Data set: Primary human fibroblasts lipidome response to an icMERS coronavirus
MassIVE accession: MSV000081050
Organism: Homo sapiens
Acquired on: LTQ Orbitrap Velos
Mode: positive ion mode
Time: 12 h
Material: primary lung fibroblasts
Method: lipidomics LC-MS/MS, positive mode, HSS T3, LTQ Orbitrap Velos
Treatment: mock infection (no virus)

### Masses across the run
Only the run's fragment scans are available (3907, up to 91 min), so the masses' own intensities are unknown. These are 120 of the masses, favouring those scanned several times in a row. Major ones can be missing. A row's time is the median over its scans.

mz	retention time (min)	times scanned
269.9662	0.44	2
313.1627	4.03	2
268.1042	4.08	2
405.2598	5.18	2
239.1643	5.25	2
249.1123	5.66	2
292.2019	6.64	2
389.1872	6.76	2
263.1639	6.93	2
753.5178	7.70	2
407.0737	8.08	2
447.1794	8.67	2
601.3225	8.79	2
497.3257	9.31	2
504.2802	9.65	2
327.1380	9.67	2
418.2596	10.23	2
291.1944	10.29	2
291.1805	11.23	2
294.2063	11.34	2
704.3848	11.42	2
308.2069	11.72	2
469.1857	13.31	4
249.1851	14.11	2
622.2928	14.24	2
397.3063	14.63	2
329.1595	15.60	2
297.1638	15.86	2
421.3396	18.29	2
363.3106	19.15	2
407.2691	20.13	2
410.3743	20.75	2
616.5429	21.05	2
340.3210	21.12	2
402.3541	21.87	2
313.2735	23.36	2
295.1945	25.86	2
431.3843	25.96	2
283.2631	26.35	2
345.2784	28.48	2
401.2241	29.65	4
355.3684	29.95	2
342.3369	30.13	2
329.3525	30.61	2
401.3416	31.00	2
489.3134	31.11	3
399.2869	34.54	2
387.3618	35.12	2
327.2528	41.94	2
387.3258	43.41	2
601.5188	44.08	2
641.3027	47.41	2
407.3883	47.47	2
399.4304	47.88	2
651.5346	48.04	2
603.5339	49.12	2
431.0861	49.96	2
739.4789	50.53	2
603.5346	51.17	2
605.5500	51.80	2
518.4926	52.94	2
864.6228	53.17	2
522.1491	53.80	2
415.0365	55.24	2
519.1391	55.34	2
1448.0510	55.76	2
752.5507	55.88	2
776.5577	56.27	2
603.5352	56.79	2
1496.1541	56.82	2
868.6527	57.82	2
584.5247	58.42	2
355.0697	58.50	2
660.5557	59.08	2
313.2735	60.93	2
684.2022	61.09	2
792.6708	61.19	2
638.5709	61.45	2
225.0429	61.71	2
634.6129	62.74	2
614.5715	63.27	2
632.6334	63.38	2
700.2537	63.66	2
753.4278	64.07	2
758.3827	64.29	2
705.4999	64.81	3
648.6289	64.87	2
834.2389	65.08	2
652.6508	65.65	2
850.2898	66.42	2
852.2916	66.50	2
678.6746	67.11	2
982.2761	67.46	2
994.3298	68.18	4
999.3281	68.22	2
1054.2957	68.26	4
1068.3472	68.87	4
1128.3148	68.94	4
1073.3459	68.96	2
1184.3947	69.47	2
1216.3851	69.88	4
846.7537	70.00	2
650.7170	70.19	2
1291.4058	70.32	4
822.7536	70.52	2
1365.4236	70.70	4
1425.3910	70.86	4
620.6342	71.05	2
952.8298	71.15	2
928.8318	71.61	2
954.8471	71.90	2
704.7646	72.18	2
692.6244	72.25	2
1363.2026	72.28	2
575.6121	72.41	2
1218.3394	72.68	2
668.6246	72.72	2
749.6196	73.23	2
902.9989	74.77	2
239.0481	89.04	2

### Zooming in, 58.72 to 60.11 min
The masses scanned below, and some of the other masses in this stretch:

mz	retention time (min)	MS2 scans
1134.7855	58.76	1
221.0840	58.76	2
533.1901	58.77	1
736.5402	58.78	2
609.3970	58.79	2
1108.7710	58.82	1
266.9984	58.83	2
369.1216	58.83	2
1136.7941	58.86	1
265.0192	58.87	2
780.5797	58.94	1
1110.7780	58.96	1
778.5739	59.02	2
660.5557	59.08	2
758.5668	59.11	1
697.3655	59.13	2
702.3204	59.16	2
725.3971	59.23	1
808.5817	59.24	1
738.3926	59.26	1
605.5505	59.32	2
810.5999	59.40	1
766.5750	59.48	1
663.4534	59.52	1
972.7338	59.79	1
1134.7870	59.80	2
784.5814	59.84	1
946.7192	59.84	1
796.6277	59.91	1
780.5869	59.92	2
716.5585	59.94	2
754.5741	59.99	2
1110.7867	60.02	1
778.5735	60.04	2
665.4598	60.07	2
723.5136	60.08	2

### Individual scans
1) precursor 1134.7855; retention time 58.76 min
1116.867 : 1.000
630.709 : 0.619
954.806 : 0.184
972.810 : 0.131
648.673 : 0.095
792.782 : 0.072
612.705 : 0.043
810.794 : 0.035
Ion formula probably C60H112NO18+. A better scan would help confirm this. Some main peaks are unassigned, so the spectrum may be mixed.

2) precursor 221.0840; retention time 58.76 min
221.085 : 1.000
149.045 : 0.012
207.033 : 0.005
Reads as siloxane background ion. Estimated probability 0.95.

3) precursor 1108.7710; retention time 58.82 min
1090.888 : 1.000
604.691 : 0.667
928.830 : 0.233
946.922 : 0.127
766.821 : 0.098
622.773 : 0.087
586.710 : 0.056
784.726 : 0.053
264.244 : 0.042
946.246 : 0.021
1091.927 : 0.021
Ion formula probably C58H110NO18+. A better scan would help confirm this. Some main peaks are unassigned, so the spectrum may be mixed.

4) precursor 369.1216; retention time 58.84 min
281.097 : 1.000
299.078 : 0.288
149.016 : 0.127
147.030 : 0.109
Reads as siloxane background ion. A better scan would help confirm this. Estimated probability 0.93.

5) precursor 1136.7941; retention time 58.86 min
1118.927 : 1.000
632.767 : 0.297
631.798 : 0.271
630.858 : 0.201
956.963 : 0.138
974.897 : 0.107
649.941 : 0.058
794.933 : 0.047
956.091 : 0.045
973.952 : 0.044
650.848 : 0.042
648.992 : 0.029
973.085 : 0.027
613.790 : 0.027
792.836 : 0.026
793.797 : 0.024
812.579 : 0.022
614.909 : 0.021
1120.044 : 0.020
Ion formula probably C60H112NO18+. What was isolated is the M+2 isotope of that ion.

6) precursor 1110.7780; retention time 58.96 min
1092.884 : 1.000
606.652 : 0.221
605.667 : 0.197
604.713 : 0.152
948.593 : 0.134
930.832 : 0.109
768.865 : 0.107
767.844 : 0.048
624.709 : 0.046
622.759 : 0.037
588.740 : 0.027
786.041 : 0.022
Ion formula probably C58H110NO18+. What was isolated is the M+2 isotope of that ion.

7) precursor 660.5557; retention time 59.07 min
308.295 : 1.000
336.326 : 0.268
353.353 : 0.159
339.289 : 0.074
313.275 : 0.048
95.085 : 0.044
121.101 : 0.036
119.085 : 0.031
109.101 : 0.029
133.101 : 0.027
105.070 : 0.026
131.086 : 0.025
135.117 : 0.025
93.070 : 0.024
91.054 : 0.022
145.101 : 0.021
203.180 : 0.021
Ion formula C41H74NO5+; adduct and structure open. Estimated probability 0.98.
Annotated peaks: 95.085: C7H11+; 308.295: C20H38NO+; 313.275: C19H37O3+; 336.326: C22H42NO+; 339.289: C21H39O3+

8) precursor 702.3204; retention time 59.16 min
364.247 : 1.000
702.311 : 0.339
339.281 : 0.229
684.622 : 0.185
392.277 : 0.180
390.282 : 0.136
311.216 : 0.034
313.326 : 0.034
Formula C37H41F2N7O5 ([M+H]+), rings plus double bonds: 20. No structure assigned.

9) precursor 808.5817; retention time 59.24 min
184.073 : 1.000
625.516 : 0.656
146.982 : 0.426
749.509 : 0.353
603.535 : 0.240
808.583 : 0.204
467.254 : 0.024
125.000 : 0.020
Ion formula probably C44H84NNaO8P+. A better scan would help confirm this. Estimated probability 0.75.
Annotated peaks: 146.982: C2H5NaO4P+; 749.509: C41H75NaO8P+; 808.583: C44H84NNaO8P+ (precursor)

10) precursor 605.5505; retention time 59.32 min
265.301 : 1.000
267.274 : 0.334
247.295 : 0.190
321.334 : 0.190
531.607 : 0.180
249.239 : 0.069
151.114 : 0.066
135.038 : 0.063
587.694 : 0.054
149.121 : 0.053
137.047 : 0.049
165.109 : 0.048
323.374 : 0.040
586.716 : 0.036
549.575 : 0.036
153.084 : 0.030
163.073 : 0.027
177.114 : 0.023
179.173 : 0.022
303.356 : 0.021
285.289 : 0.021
Ion formula C39H73O4+; adduct and structure open. A better scan would help confirm this.

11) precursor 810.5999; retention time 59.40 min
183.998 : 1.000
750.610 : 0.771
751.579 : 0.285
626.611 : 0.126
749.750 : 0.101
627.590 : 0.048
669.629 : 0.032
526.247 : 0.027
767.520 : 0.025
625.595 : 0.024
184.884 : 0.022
Ion formula C46H85NO8P+; adduct and structure open. A better scan would help confirm this.

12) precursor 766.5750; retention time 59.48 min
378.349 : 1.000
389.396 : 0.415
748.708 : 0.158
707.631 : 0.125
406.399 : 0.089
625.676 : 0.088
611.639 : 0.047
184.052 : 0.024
Probably PC 36:3, C44H82NO8P, as [M+H-H2O]+. A better scan would help confirm this. Estimated probability 0.71.

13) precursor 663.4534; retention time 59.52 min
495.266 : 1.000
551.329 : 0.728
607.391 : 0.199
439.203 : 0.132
[M+H]+ of C42H63O4P, probably Tris(2,4-di-tert-butylphenyl)phosphate, CC(C)(C)c1ccc(OP(=O)(Oc2ccc(C(C)(C)C)cc2C(C)(C)C)Oc2ccc(C(C)(C)C)cc2C(C)(C)C)c(C(C)(C)C)c1. Estimated probability 0.80.
Annotated peaks: 439.203: C26H32O4P+; 495.266: C30H40O4P+; 551.329: C34H48O4P+; 607.391: C38H56O4P+
Ranked candidates for C42H63O4P [M+H]+: 0.80 Tris(2,4-di-tert-butylphenyl)phosphate, CC(C)(C)c1ccc(OP(=O)(Oc2ccc(C(C)(C)C)cc2C(C)(C)C)Oc2ccc(C(C)(C)C)cc2C(C)(C)C)c(C(C)(C)C)c1; 0.04 tris(3,5-ditert-butylphenyl) phosphate, CC(C)(C)c1cc(OP(=O)(Oc2cc(C(C)(C)C)cc(C(C)(C)C)c2)Oc2cc(C(C)(C)C)cc(C(C)(C)C)c2)cc(C(C)(C)C)c1; 0.16 not listed

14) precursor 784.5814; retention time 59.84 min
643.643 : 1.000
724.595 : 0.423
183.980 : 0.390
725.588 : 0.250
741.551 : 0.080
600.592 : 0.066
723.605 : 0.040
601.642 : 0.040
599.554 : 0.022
Ion formula probably C44H83NO8P+. A better scan would help confirm this.

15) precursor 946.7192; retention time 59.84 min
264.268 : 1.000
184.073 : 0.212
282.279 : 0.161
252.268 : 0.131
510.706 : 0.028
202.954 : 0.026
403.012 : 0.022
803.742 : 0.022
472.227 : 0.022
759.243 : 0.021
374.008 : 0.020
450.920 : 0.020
Ion C52H100NO13+, likely [M+H]+ of C52H99NO13; structure open. Estimated probability 0.99.
Annotated peaks: 252.268: C17H34N+; 264.268: C18H34N+; 282.279: C18H36NO+

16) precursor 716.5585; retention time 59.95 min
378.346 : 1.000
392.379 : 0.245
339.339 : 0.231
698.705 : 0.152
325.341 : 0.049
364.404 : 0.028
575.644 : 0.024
Ion formula C40H79NO7P+; adduct and structure open. A better scan would help confirm this.

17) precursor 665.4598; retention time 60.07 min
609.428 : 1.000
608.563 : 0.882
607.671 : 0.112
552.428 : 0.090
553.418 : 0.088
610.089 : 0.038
Ion formula probably C42H64O4P+. What was isolated is the M+2 isotope of that ion.

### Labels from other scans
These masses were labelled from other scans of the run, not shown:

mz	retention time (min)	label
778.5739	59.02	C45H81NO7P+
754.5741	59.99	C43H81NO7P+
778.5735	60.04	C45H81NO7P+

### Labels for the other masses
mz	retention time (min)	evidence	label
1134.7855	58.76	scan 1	tentatively C60H112NO18+ (the spectrum may be mixed)
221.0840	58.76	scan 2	probably a siloxane background ion
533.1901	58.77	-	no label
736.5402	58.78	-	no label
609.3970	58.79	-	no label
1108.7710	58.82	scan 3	tentatively C58H110NO18+ (the spectrum may be mixed)
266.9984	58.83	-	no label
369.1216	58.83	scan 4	probably a siloxane background ion
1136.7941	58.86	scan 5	perhaps an isotope peak of C60H112NO18+
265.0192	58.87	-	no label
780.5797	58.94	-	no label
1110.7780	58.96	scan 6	perhaps an isotope peak of C58H110NO18+
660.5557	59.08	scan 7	C41H74NO5+
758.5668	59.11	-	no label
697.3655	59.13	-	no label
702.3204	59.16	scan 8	probably C37H41F2N7O5 [M+H]+
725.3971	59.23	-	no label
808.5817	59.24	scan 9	tentatively C44H84NNaO8P+
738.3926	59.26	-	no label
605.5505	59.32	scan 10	probably C39H73O4+
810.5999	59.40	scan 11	probably C46H85NO8P+
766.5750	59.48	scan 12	likely PC 36:3, C44H82NO8P [M+H-H2O]+
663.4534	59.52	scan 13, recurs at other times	likely Tris(2,4-di-tert-butylphenyl)phosphate, C42H63O4P [M+H]+, usually a lab contaminant (perhaps background, or a peak's tail)
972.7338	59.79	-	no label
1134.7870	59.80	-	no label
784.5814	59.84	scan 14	tentatively C44H83NO8P+
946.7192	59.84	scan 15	probably C52H99NO13 [M+H]+
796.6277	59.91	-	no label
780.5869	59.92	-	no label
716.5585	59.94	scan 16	probably C40H79NO7P+
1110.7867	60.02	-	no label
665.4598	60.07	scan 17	perhaps an isotope peak of C42H64O4P+
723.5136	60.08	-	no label